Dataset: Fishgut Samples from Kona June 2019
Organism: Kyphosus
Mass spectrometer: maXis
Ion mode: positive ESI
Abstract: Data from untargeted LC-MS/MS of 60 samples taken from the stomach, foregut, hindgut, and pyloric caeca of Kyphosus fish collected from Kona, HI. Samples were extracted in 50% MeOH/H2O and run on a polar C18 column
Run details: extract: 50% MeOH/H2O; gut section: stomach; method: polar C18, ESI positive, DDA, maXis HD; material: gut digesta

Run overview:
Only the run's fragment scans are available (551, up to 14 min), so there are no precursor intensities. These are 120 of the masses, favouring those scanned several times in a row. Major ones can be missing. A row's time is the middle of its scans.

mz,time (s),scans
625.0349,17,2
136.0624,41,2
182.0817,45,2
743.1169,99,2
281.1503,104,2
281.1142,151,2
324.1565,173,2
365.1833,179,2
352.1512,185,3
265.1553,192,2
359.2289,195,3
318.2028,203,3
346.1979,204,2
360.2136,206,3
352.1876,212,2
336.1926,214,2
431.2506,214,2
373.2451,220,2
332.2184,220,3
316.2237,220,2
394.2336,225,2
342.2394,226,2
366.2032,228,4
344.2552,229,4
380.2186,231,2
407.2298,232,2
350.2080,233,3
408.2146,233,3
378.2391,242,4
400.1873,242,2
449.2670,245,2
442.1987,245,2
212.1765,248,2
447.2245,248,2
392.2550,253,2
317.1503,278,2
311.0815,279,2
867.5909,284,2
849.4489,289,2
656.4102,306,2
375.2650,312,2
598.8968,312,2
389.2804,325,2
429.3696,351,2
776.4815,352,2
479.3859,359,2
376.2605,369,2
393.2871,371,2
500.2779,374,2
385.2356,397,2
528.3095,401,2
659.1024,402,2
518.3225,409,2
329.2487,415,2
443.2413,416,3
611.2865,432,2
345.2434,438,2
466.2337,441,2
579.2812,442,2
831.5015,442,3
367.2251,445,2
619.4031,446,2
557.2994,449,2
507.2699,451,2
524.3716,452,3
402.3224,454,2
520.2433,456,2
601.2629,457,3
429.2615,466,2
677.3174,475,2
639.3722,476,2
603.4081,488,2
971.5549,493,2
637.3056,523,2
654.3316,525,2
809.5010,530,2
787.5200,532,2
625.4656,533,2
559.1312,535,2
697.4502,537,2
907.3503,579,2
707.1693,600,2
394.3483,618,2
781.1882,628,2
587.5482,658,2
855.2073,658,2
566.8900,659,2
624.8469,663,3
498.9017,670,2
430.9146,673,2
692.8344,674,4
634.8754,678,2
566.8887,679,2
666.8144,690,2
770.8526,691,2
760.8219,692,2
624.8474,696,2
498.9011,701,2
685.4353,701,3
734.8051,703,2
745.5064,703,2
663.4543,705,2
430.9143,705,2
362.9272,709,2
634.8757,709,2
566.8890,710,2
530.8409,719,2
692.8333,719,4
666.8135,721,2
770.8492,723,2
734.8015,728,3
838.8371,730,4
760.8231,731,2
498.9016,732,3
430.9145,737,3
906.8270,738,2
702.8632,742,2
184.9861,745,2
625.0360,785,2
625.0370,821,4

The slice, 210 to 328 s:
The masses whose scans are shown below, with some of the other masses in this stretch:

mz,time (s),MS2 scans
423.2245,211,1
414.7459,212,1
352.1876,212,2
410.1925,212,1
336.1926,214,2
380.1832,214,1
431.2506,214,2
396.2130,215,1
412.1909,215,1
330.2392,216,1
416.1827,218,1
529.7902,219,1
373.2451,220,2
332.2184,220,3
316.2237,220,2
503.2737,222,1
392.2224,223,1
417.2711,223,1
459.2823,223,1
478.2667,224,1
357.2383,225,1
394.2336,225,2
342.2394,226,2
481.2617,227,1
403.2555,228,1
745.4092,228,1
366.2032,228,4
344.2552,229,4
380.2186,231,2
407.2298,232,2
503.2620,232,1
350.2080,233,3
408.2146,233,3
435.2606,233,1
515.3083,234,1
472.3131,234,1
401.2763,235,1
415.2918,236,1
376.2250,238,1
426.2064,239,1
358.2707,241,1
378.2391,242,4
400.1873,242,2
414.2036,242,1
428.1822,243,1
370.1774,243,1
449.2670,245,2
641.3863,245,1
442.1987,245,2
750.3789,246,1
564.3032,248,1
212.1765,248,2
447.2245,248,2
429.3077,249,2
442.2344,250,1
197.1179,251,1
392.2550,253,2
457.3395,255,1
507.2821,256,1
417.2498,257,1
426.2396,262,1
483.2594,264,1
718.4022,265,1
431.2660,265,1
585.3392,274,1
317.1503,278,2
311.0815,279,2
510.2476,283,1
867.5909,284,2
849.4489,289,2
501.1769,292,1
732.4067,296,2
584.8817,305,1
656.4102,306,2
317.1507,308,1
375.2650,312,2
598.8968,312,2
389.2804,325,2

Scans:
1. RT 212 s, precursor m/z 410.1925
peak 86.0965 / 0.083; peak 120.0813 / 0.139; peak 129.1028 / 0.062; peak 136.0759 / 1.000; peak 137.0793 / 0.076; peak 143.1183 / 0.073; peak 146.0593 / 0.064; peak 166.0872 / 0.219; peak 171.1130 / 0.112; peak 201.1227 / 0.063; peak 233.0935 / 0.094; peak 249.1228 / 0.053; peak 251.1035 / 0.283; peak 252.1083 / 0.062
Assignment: C19H28N3O7+; most likely C19H27N3O7 as [M+H]+. No structure assigned. Confidence 0.95. Class: Polypeptides.
Structure candidates for C19H27N3O7 [M+H]+, most likely first: Asp-Tyr-Ile, CCC(C)C(NC(=O)C(Cc1ccc(O)cc1)NC(=O)C(N)CC(=O)O)C(=O)O: 0.10; Asp-Tyr-Leu, CC(C)CC(NC(=O)C(Cc1ccc(O)cc1)NC(=O)C(N)CC(=O)O)C(=O)O: 0.09; something else: 0.81
Peaks: 251.1035: C12H15N2O4+ (loss of C7H13NO3); 233.0935: C12H13N2O3+ (loss of C7H15NO4); 171.1130: C8H15N2O2+; 166.0872: C9H12NO2+; 143.1183: C7H15N2O+; 136.0759: C8H10NO+; 129.1028: C6H13N2O+; 120.0813: C8H10N+; 86.0965: C5H12N+

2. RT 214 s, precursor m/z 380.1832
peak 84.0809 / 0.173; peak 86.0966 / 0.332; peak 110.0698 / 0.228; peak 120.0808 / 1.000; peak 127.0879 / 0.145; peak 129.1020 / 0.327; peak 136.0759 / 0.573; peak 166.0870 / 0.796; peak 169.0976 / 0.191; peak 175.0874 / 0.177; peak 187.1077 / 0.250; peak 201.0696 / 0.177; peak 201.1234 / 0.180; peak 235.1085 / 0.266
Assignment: C18H26N3O6+; most likely C18H25N3O6 as [M+H]+. No structure assigned. Confidence 0.93.
Structure candidates for C18H25N3O6 [M+H]+, most likely first: Val-Asp-Phe, CC(C)C(N)C(=O)NC(CC(=O)O)C(=O)NC(Cc1ccccc1)C(=O)O: 0.18; something else: 0.82
Peaks: 235.1085: C12H15N2O3+ (loss of C6H11NO3); 201.1234: C9H17N2O3+ (loss of C9H9NO3); 201.0696: C16H9+; 187.1077: C8H15N2O3+ (loss of C10H11NO3); 175.0874: C10H11N2O+; 169.0976: C8H13N2O2+; 166.0870: C9H12NO2+; 136.0759: C8H10NO+; 129.1020: C6H13N2O+; 127.0879: C6H11N2O+; 120.0808: C8H10N+; 86.0966: C5H12N+; 84.0809: C5H10N+

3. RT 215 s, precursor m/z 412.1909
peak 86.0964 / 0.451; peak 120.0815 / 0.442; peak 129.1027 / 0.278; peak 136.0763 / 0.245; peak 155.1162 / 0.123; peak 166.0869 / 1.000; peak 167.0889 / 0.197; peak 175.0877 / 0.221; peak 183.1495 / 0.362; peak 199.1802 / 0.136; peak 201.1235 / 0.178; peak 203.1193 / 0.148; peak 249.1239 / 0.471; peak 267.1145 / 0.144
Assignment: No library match. No formula scored well. Fragments with one fitting formula: 166.0869 C9H12NO2+, 136.0763 C8H10NO+, 129.1027 C6H13N2O+, 120.0815 C8H10N+, 86.0964 C5H12N+.

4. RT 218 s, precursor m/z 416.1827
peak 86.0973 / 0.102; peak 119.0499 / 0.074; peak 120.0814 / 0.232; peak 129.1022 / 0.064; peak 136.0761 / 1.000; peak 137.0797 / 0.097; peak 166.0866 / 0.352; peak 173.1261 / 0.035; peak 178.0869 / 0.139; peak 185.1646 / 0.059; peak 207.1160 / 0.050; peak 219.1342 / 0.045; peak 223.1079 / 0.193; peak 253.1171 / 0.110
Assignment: [M+H]+ of C21H25N3O6; a weak lead is Tyr-Ser-Phe, NC(Cc1ccc(O)cc1)C(=O)NC(CO)C(=O)NC(Cc1ccccc1)C(=O)O or something close to it. Confidence 0.70.
Peaks: 223.1079: C11H15N2O3+ (loss of C10H11NO3); 219.1342: C9H19N2O4+ (loss of C12H7NO2); 178.0869: C10H12NO2+; 166.0866: C9H12NO2+; 136.0761: C8H10NO+; 129.1022: C6H13N2O+; 120.0814: C8H10N+; 119.0499: C8H7O+; 86.0973: C5H12N+

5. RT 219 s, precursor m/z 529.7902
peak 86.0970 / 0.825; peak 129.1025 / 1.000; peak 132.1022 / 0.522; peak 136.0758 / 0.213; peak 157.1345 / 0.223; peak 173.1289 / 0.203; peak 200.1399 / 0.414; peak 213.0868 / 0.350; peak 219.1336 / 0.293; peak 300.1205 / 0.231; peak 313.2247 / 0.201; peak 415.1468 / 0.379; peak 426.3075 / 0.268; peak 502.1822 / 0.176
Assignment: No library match. No formula scored well. Fragments with one fitting formula: 173.1289 C8H17N2O2+, 157.1345 C8H17N2O+, 136.0758 C8H10NO+, 132.1022 C6H14NO2+, 129.1025 C6H13N2O+, 86.0970 C5H12N+.

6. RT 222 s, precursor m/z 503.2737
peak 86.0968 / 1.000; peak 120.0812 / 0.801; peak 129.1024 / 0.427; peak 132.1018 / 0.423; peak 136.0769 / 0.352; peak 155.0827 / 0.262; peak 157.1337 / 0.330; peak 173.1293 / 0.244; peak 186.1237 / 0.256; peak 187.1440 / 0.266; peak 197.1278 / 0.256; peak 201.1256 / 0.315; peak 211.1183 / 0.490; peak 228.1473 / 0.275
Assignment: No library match. No formula scored well. Fragments with one fitting formula: 173.1293 C8H17N2O2+, 157.1337 C8H17N2O+, 129.1024 C6H13N2O+, 120.0812 C8H10N+, 86.0968 C5H12N+.

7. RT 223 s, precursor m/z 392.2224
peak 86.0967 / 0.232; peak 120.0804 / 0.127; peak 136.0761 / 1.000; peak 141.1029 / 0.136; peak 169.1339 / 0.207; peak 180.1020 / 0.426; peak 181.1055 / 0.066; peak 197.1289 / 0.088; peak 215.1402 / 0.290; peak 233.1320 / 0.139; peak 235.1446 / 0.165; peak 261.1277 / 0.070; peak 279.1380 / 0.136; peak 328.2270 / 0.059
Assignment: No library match. Formula candidates: C17H34N3O5S+, score 0.18. Fragments with one fitting formula: 169.1339 C9H17N2O+, 141.1029 C7H13N2O+, 136.0761 C8H10NO+, 86.0967 C5H12N+.

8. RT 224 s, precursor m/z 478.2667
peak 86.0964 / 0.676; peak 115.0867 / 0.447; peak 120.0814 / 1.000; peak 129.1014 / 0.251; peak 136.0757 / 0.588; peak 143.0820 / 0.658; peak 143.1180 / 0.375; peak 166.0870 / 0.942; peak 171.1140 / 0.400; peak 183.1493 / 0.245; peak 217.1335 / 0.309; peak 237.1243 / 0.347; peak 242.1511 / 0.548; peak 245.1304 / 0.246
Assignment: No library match. No formula scored well. Fragments with one fitting formula: 166.0870 C9H12NO2+, 143.1180 C7H15N2O+, 143.0820 C6H11N2O2+, 136.0757 C8H10NO+, 120.0814 C8H10N+, 115.0867 C5H11N2O+, 86.0964 C5H12N+.

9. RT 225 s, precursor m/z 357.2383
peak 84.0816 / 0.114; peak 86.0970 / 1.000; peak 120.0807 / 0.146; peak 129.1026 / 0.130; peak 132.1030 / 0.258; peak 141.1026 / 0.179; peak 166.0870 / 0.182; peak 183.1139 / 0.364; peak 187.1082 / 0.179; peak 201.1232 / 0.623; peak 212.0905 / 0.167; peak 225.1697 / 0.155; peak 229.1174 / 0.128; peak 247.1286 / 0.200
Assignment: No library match. No formula scored well. Fragments with one fitting formula: 166.0870 C9H12NO2+, 141.1026 C7H13N2O+, 129.1026 C6H13N2O+, 120.0807 C8H10N+, 86.0970 C5H12N+, 84.0816 C5H10N+.

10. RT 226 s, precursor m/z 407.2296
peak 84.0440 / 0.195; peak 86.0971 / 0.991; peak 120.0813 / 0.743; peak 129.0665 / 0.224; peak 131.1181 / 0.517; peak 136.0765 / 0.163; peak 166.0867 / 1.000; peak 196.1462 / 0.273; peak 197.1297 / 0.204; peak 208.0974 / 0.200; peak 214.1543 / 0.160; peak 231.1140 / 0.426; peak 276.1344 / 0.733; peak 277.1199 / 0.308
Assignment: C20H31N4O5+; most likely C20H30N4O5 as [M+H]+. No structure assigned. Confidence 0.98.
Structure candidates for C20H30N4O5 [M+H]+, most likely first: Leu-Gln-Phe, CC(C)CC(N)C(=O)NC(CCC(N)=O)C(=O)NC(Cc1ccccc1)C(=O)O: 0.07; Ile-Gln-Phe, CCC(C)C(N)C(=O)NC(CCC(N)=O)C(=O)NC(Cc1ccccc1)C(=O)O: 0.07; something else: 0.86
Peaks: 277.1199: C14H17N2O4+ (loss of C6H14N2O); 276.1344: C14H18N3O3+ (loss of C6H13NO2); 231.1140: C13H15N2O2+ (loss of C7H16N2O3); 208.0974: C11H14NO3+ (loss of C9H17N3O2); 197.1297: C10H17N2O2+; 166.0867: C9H12NO2+; 136.0765: C8H10NO+; 131.1181: C6H15N2O+; 129.0665: C5H9N2O2+; 120.0813: C8H10N+; 86.0971: C5H12N+; 84.0440: C4H6NO+

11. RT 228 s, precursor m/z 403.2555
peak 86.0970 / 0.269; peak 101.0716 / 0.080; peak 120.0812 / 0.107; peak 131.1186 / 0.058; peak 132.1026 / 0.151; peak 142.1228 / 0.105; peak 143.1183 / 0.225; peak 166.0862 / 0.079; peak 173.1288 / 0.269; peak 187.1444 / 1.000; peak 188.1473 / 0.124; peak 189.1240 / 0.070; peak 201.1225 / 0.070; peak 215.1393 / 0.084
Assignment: C18H35N4O6+; most likely C18H34N4O6 as [M+H]+. No structure assigned. Confidence 0.76.
Peaks: 215.1393: C10H19N2O3+ (loss of C8H16N2O3); 189.1240: C8H17N2O3+; 187.1444: C9H19N2O2+; 173.1288: C8H17N2O2+; 166.0862: C9H12NO2+; 143.1183: C7H15N2O+; 142.1228: C8H16NO+; 132.1026: C6H14NO2+; 131.1186: C6H15N2O+; 120.0812: C8H10N+; 101.0716: C4H9N2O+; 86.0970: C5H12N+

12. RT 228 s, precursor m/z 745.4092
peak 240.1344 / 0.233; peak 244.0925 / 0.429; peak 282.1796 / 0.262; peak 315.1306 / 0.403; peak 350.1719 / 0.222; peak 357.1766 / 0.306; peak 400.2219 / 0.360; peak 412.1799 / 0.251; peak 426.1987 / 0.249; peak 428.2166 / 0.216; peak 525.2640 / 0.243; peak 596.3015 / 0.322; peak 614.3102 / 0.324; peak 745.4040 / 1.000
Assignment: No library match. No formula scored well.

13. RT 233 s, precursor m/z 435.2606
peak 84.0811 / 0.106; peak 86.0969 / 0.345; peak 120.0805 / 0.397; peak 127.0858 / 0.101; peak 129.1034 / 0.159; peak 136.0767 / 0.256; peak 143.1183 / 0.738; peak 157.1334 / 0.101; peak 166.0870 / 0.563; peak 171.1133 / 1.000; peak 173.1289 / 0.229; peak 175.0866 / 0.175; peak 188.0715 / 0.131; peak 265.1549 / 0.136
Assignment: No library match. No formula scored well. Fragments with one fitting formula: 173.1289 C8H17N2O2+, 171.1133 C8H15N2O2+, 166.0870 C9H12NO2+, 143.1183 C7H15N2O+, 86.0969 C5H12N+, 84.0811 C5H10N+.

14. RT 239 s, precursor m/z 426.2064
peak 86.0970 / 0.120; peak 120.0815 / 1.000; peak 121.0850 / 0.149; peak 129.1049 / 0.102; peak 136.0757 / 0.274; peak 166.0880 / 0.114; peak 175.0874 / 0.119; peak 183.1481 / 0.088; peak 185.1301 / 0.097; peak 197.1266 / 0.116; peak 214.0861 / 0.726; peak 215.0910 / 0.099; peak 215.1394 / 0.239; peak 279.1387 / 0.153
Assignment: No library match. No formula scored well. Fragments with one fitting formula: 136.0757 C8H10NO+, 120.0815 C8H10N+, 86.0970 C5H12N+.

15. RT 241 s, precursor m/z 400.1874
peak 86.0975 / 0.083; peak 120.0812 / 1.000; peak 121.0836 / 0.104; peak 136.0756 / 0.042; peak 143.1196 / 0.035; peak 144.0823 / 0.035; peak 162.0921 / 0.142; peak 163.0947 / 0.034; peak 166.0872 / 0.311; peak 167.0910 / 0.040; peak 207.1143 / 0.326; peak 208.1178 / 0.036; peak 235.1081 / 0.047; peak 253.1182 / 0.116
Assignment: Likely Phe-Ser-Phe, NC(Cc1ccccc1)C(=O)NC(CO)C(=O)NC(Cc1ccccc1)C(=O)O or a close isomer (C21H25N3O5, [M+H]+). Confidence 0.75. Class: Polypeptides.
Peaks: 253.1182: C12H17N2O4+ (loss of C9H9NO); 235.1081: C12H15N2O3+ (loss of C9H11NO2); 207.1143: C11H15N2O2+ (loss of C10H11NO3); 166.0872: C9H12NO2+; 162.0921: C10H12NO+; 136.0756: C8H10NO+; 120.0812: C8H10N+; 86.0975: C5H12N+

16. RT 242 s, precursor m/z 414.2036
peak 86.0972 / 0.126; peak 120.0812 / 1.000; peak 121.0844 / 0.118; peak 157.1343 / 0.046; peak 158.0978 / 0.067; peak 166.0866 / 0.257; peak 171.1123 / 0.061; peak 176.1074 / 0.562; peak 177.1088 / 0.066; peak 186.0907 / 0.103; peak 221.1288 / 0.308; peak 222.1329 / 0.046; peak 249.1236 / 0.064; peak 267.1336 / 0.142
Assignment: Likely Phe-Thr-Phe, CC(O)C(NC(=O)C(N)Cc1ccccc1)C(=O)NC(Cc1ccccc1)C(=O)O or a close isomer (C22H27N3O5, [M+H]+). Confidence 0.72. Class: Polypeptides.
Peaks: 249.1236: C13H17N2O3+ (loss of C9H11NO2); 221.1288: C12H17N2O2+ (loss of C10H11NO3); 176.1074: C11H14NO+; 171.1123: C8H15N2O2+; 166.0866: C9H12NO2+; 158.0978: C11H12N+; 157.1343: C8H17N2O+; 120.0812: C8H10N+; 86.0972: C5H12N+

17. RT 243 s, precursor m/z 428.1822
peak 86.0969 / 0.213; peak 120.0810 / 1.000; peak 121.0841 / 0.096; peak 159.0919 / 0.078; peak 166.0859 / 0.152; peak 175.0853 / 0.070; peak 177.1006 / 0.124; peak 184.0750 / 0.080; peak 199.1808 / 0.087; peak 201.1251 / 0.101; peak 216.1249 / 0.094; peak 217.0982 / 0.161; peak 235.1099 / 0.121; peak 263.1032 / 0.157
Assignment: [M+H]+ of C22H25N3O6; a weak lead is Phe-Asp-Phe, NC(Cc1ccccc1)C(=O)NC(CC(=O)O)C(=O)NC(Cc1ccccc1)C(=O)O or something close to it. Confidence 0.63.
Peaks: 263.1032: C13H15N2O4+ (loss of C9H11NO2); 217.0982: C12H13N2O2+; 166.0859: C9H12NO2+; 159.0919: C10H11N2+; 120.0810: C8H10N+; 86.0969: C5H12N+

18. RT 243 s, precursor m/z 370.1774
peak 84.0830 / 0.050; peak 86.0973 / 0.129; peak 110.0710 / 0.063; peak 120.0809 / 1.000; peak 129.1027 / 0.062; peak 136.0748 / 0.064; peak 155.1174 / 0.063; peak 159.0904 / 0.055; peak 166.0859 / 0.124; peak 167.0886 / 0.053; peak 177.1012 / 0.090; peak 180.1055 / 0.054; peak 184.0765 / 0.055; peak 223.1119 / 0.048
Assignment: Likely Phe-Gly-Phe, NC(Cc1ccccc1)C(=O)NCC(=O)NC(Cc1ccccc1)C(=O)O or a close isomer (C20H23N3O4, [M+H]+). Confidence 0.74.
Peaks: 223.1119: C16H15O+ (loss of C4H9N3O3); 184.0765: C12H10NO+ (loss of C8H14N2O3); 166.0859: C9H12NO2+; 155.1174: C8H15N2O+; 129.1027: C6H13N2O+; 120.0809: C8H10N+; 110.0710: C5H8N3+; 86.0973: C5H12N+

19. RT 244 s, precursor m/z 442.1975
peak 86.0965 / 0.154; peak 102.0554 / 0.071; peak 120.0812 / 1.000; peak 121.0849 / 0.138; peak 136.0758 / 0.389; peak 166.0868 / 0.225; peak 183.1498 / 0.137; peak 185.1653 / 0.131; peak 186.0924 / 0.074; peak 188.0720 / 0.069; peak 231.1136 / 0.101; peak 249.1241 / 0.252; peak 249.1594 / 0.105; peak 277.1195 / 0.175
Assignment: [M+H]+ of C23H27N3O6; a weak lead is Glu-Phe-Phe, NC(CCC(=O)O)C(=O)NC(Cc1ccccc1)C(=O)NC(Cc1ccccc1)C(=O)O or something close to it. Confidence 0.52.
Structure candidates for C23H27N3O6 [M+H]+, most likely first: Glu-Phe-Phe, NC(CCC(=O)O)C(=O)NC(Cc1ccccc1)C(=O)NC(Cc1ccccc1)C(=O)O: 0.09; Phe-Glu-Phe, NC(Cc1ccccc1)C(=O)NC(CCC(=O)O)C(=O)NC(Cc1ccccc1)C(=O)O: 0.05; something else: 0.86
Peaks: 277.1195: C14H17N2O4+ (loss of C9H11NO2); 249.1241: C13H17N2O3+ (loss of C10H11NO3); 231.1136: C13H15N2O2+; 188.0720: C11H10NO2+; 186.0924: C12H12NO+; 185.1653: C10H21N2O+; 183.1498: C10H19N2O+; 166.0868: C9H12NO2+; 136.0758: C8H10NO+; 120.0812: C8H10N+; 102.0554: C4H8NO2+; 86.0965: C5H12N+

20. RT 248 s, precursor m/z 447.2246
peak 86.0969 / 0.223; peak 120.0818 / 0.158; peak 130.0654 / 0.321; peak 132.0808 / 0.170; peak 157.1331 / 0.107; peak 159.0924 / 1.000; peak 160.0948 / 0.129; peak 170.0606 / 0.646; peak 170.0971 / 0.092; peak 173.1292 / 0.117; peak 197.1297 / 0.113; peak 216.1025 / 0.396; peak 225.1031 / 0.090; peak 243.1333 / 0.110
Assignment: C22H31N4O6+; most likely C22H30N4O6 as [M+H]+. No structure assigned. Confidence 0.98.
Structure candidates for C22H30N4O6 [M+H]+, most likely first: CC(C)CC(NC(=O)C(CCC(=O)O)NC(=O)C(N)Cc1c[nH]c2ccccc12)C(=O)O: 0.13; CCC(C)C(NC(=O)C(CCC(=O)O)NC(=O)C(N)Cc1c[nH]c2ccccc12)C(=O)O: 0.07; something else: 0.80
Peaks: 225.1031: C14H13N2O+; 216.1025: C13H14NO2+; 197.1297: C10H17N2O2+; 173.1292: C8H17N2O2+; 170.0971: C12H12N+; 170.0606: C11H8NO+; 159.0924: C10H11N2+; 157.1331: C8H17N2O+; 132.0808: C9H10N+; 130.0654: C9H8N+; 120.0818: C8H10N+; 86.0969: C5H12N+

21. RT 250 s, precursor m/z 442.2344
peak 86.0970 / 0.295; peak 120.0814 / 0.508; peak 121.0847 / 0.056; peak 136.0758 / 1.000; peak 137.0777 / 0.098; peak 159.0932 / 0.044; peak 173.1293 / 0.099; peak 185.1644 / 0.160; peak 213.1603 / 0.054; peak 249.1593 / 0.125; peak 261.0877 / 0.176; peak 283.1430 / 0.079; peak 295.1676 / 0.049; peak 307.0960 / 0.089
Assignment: C24H32N3O5+; most likely C24H31N3O5 as [M+H]+. No structure assigned. Confidence 0.94. Class: Carboxylic acids and derivatives.
Structure candidates for C24H31N3O5 [M+H]+, most likely first: Tyr-Phe-Leu, CC(C)CC(NC(=O)C(Cc1ccccc1)NC(=O)C(N)Cc1ccc(O)cc1)C(=O)O: 0.09; Phe-Tyr-Leu, CC(C)CC(NC(=O)C(Cc1ccc(O)cc1)NC(=O)C(N)Cc1ccccc1)C(=O)O: 0.08; Phe-Tyr-Ile, CCC(C)C(NC(=O)C(Cc1ccc(O)cc1)NC(=O)C(N)Cc1ccccc1)C(=O)O: 0.06; Tyr-Phe-Ile, CCC(C)C(NC(=O)C(Cc1ccccc1)NC(=O)C(N)Cc1ccc(O)cc1)C(=O)O: 0.04; something else: 0.73
Peaks: 261.0877: C13H13N2O4+ (loss of C11H19NO); 213.1603: C11H21N2O2+; 185.1644: C10H21N2O+; 173.1293: C8H17N2O2+; 136.0758: C8H10NO+; 120.0814: C8H10N+; 86.0970: C5H12N+

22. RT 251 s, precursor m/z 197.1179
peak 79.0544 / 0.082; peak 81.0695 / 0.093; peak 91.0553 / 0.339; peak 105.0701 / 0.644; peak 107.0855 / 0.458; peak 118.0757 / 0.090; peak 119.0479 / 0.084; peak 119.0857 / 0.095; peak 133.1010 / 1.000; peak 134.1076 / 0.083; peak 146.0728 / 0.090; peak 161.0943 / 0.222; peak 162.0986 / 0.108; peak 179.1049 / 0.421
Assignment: Likely Loliolide, CC1(C)CC(O)CC2(C)OC(=O)C=C12 (C11H16O3, [M+H]+). Confidence 0.85.
Structure candidates for C11H16O3 [M+H]+, most likely first: Loliolide, CC1(C)CC(O)CC2(C)OC(=O)C=C12: 0.85; something else: 0.15
Peaks: 133.1010: C10H13+ (loss of CH2O2 + H2O); 119.0857: C9H11+ (loss of C2H6O3); 107.0855: C8H11+ (loss of C3H6O3); 105.0701: C8H9+ (loss of C3H8O3); 91.0553: C7H7+ (loss of C4H10O3); 81.0695: C6H9+ (loss of C5H8O3); 79.0544: C6H7+ (loss of C5H10O3)

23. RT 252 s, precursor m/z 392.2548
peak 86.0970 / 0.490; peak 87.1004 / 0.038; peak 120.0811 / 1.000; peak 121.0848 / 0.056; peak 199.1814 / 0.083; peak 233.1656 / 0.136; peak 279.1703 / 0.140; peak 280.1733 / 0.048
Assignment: [M+H]+ of C21H33N3O4; a weak lead is Phe-Leu-Ile, CCC(C)C(NC(=O)C(CC(C)C)NC(=O)C(N)Cc1ccccc1)C(=O)O or something close to it. Confidence 0.52. Class: Polypeptides.
Peaks: 279.1703: C15H23N2O3+ (loss of C6H11NO); 233.1656: C14H21N2O+ (loss of C7H13NO3); 199.1814: C11H23N2O+ (loss of C10H11NO3); 120.0811: C8H10N+; 86.0970: C5H12N+

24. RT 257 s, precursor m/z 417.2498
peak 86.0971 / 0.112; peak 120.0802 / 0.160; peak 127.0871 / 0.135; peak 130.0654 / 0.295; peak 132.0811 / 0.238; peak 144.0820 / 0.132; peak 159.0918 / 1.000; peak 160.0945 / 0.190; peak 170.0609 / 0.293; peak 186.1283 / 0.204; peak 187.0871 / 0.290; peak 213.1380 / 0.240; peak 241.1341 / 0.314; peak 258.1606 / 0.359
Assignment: [M+H]+ of C22H32N4O4; a weak lead is CCC(C)C(NC(=O)C(NC(=O)C(N)Cc1c[nH]c2ccccc12)C(C)C)C(=O)O or something close to it. Confidence 0.52.
Structure candidates for C22H32N4O4 [M+H]+, most likely first: CCC(C)C(NC(=O)C(NC(=O)C(N)Cc1c[nH]c2ccccc12)C(C)C)C(=O)O: 0.37; CC(C)CC(NC(=O)C(NC(=O)C(N)Cc1c[nH]c2ccccc12)C(C)C)C(=O)O: 0.17; something else: 0.46
Peaks: 258.1606: C15H20N3O+ (loss of C7H13NO3); 241.1341: C15H17N2O+ (loss of C7H16N2O3); 187.0871: C11H11N2O+; 186.1283: C13H16N+; 170.0609: C11H8NO+; 159.0918: C10H11N2+; 144.0820: C10H10N+; 132.0811: C9H10N+; 130.0654: C9H8N+; 127.0871: C6H11N2O+; 120.0802: C8H10N+; 86.0971: C5H12N+

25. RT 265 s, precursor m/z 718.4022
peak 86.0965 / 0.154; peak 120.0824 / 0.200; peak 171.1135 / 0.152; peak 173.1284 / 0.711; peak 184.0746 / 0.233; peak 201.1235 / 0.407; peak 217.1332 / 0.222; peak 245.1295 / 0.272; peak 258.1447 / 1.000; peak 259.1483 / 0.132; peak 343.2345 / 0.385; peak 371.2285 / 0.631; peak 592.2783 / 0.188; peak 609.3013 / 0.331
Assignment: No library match. No formula scored well. Fragments with one fitting formula: 171.1135 C8H15N2O2+, 86.0965 C5H12N+.

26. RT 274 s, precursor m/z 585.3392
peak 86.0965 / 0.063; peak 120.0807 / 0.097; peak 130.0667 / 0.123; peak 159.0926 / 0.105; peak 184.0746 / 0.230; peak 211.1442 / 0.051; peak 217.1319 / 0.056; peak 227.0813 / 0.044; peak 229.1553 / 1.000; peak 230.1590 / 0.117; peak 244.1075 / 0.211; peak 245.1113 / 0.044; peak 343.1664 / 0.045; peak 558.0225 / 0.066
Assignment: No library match. No formula scored well. Fragments with one fitting formula: 159.0926 C10H11N2+, 120.0807 C8H10N+, 86.0965 C5H12N+.

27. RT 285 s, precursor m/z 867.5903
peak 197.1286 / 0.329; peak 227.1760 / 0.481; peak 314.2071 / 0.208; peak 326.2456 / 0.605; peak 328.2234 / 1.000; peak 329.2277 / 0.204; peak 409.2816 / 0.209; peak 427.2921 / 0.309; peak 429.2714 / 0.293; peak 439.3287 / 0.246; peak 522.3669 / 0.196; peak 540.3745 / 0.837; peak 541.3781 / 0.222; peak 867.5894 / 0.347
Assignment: C43H79N8O10+; most likely C43H78N8O10 as [M+H]+. No structure assigned. Confidence 0.78.
Peaks: 867.5894: precursor; 328.2234: C16H30N3O4+; 326.2456: C17H32N3O3+; 314.2071: C13H26N6O3+•; 227.1760: C12H23N2O2+; 197.1286: C10H17N2O2+

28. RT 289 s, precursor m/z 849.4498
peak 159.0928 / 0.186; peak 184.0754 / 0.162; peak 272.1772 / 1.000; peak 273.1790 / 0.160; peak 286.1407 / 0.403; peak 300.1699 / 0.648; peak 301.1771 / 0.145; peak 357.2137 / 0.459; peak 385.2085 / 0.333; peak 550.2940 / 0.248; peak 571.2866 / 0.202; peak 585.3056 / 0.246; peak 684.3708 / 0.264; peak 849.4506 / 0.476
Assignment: [M+H]+ of C43H60N8O10; a weak lead is CCC(C)C(NC(=O)C(N)Cc1c[nH]c2ccccc12)C(=O)NC(CC(C)C)C(=O)NCC(=O)NC(CC(=O)O)C(=O)NC(C(=O)NC(Cc1ccccc1)C(=O)O)C(C)C or something close to it. Confidence 0.52. Class: Polypeptides.
Peaks: 286.1407: C12H20N3O5+; 272.1772: C16H22N3O+; 184.0754: C12H10NO+; 159.0928: C10H11N2+

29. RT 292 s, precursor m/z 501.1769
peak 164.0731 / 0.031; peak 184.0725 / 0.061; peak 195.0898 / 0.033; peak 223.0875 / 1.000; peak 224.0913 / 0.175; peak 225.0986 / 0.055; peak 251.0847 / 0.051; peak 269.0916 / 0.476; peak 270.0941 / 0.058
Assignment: Tentatively Cc1nc2ccc3ccc(CNc4ccc5c(c4)CN(C(CCC(=O)O)C(=O)O)C5=O)cc3c2c(=O)[nH]1 (C27H24N4O6, [M+H]+). Confidence 0.64.
Peaks: 225.0986: C9H13N4O3+; 223.0875: C14H11N2O+

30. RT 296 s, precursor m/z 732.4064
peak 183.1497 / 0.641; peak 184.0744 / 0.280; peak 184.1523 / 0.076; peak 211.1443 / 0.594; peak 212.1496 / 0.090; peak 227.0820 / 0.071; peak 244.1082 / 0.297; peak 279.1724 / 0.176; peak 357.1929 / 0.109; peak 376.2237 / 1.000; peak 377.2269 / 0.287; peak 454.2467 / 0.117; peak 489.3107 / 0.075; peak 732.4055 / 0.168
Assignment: C39H54N7O7+; most likely C39H53N7O7 as [M+H]+. No structure assigned. Confidence 0.78.
Peaks: 732.4055: precursor; 454.2467: C24H32N5O4+; 376.2237: C20H30N3O4+; 244.1082: C13H14N3O2+; 227.0820: C13H11N2O2+; 211.1443: C11H19N2O2+; 183.1497: C10H19N2O+

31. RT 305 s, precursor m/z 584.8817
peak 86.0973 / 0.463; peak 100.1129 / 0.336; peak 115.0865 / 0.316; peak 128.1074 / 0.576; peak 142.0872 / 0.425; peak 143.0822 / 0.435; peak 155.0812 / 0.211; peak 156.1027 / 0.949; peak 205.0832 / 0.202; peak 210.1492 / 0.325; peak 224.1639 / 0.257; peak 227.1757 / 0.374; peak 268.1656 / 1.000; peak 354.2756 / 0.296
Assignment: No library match. No formula scored well. Fragments with one fitting formula: 156.1027 C8H14NO2+, 143.0822 C6H11N2O2+, 142.0872 C7H12NO2+, 128.1074 C7H14NO+, 115.0865 C5H11N2O+, 100.1129 C6H14N+.

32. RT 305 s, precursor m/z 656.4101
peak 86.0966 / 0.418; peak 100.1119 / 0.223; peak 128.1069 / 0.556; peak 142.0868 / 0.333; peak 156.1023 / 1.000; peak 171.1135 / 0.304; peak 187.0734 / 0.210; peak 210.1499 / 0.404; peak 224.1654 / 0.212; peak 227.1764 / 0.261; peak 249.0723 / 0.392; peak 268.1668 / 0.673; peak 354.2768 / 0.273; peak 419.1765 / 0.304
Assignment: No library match. No formula scored well. Fragments with one fitting formula: 171.1135 C8H15N2O2+, 156.1023 C8H14NO2+, 142.0868 C7H12NO2+, 128.1069 C7H14NO+, 100.1119 C6H14N+, 86.0966 C5H12N+.

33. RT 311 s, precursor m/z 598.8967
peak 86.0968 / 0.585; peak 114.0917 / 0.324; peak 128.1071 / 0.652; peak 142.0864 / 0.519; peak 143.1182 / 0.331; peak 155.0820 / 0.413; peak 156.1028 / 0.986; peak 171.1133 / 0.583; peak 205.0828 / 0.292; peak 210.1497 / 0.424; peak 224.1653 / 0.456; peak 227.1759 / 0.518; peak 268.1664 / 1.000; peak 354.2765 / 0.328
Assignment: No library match. No formula scored well. Fragments with one fitting formula: 171.1133 C8H15N2O2+, 156.1028 C8H14NO2+, 155.0820 C7H11N2O2+, 143.1182 C7H15N2O+, 142.0864 C7H12NO2+, 128.1071 C7H14NO+, 114.0917 C6H12NO+, 86.0968 C5H12N+.

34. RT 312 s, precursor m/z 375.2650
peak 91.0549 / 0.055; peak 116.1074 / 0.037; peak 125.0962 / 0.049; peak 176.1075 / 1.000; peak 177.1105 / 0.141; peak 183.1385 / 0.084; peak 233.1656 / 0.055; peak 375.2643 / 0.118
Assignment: C22H35N2O3+; most likely C22H34N2O3 as [M+H]+. No structure assigned. Confidence 0.87. Class: Benzene and substituted derivatives.
Peaks: 375.2643: precursor; 233.1656: C14H21N2O+ (loss of C8H14O2); 183.1385: C11H19O2+ (loss of C11H16N2O); 176.1075: C11H14NO+ (loss of C11H21NO2); 125.0962: C8H13O+; 91.0549: C7H7+

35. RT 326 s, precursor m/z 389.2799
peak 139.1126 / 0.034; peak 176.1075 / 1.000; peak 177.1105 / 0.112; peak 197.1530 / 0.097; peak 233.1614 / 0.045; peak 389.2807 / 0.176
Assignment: Ion formula probably C23H37N2O3+. Confidence 0.77.
Peaks: 389.2807: precursor; 176.1075: C11H14NO+

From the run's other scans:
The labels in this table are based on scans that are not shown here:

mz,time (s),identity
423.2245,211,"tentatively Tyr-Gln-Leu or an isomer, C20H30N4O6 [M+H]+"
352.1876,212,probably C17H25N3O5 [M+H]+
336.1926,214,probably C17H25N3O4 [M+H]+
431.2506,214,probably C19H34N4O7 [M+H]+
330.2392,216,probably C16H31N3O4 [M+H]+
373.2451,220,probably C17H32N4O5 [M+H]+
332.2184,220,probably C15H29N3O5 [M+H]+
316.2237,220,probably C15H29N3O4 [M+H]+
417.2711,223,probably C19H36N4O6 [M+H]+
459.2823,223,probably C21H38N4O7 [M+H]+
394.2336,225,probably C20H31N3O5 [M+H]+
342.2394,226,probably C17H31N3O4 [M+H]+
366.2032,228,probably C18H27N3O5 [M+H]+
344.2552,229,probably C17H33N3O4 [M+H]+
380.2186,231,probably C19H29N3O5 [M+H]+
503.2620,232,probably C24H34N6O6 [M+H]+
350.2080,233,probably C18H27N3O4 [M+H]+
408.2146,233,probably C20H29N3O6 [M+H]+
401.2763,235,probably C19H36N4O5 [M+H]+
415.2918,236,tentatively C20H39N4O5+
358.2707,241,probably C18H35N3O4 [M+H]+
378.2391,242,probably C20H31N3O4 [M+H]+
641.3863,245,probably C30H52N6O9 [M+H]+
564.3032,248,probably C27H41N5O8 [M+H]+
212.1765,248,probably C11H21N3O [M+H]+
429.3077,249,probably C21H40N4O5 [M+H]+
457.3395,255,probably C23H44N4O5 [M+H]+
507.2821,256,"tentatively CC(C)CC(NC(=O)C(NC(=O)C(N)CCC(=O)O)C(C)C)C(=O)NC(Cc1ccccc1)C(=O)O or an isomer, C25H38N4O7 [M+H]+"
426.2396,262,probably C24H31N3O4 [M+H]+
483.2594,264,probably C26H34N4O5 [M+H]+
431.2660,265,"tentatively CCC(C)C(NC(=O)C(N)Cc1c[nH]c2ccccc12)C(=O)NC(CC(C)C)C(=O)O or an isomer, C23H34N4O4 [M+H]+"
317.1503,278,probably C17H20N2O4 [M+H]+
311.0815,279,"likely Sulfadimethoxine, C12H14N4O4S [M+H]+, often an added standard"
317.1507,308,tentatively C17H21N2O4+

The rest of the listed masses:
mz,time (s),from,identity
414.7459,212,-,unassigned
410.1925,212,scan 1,probably C19H27N3O7 [M+H]+
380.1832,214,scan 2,probably C18H25N3O6 [M+H]+
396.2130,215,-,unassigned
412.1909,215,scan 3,unassigned
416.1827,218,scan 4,"tentatively Tyr-Ser-Phe or an isomer, C21H25N3O6 [M+H]+"
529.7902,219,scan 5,unassigned
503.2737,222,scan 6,unassigned
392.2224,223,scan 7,unassigned
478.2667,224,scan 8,unassigned
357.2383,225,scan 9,unassigned
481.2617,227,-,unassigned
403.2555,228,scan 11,probably C18H34N4O6 [M+H]+
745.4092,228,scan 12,unassigned
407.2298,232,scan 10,probably C20H30N4O5 [M+H]+
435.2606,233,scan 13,unassigned
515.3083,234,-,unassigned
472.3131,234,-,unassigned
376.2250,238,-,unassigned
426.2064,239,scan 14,unassigned
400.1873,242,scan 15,"likely Phe-Ser-Phe or an isomer, C21H25N3O5 [M+H]+"
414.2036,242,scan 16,"likely Phe-Thr-Phe or an isomer, C22H27N3O5 [M+H]+"
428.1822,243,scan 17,"tentatively Phe-Asp-Phe or an isomer, C22H25N3O6 [M+H]+"
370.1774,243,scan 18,"likely Phe-Gly-Phe or an isomer, C20H23N3O4 [M+H]+"
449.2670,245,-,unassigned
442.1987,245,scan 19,"tentatively Glu-Phe-Phe or an isomer, C23H27N3O6 [M+H]+"
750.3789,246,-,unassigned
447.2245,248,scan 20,probably C22H30N4O6 [M+H]+
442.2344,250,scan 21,probably C24H31N3O5 [M+H]+
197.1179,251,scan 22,"likely Loliolide, C11H16O3 [M+H]+"
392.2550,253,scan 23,"tentatively Phe-Leu-Ile or an isomer, C21H33N3O4 [M+H]+"
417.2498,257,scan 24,"tentatively CCC(C)C(NC(=O)C(NC(=O)C(N)Cc1c[nH]c2ccccc12)C(C)C)C(=O)O or an isomer, C22H32N4O4 [M+H]+"
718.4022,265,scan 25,unassigned
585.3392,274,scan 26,unassigned
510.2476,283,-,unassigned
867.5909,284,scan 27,probably C43H78N8O10 [M+H]+
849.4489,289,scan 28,"tentatively CCC(C)C(NC(=O)C(N)Cc1c[nH]c2ccccc12)C(=O)NC(CC(C)C)C(=O)NCC(=O)NC(CC(=O)O)C(=O)NC(C(=O)NC(Cc1ccccc1)C(=O)O)C(C)C or an isomer, C43H60N8O10 [M+H]+"
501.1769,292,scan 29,"tentatively Cc1nc2ccc3ccc(CNc4ccc5c(c4)CN(C(CCC(=O)O)C(=O)O)C5=O)cc3c2c(=O)[nH]1, C27H24N4O6 [M+H]+"
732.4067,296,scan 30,probably C39H53N7O7 [M+H]+
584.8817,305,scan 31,unassigned
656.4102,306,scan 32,unassigned
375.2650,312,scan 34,probably C22H34N2O3 [M+H]+
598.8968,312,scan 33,unassigned
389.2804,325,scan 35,tentatively C23H37N2O3+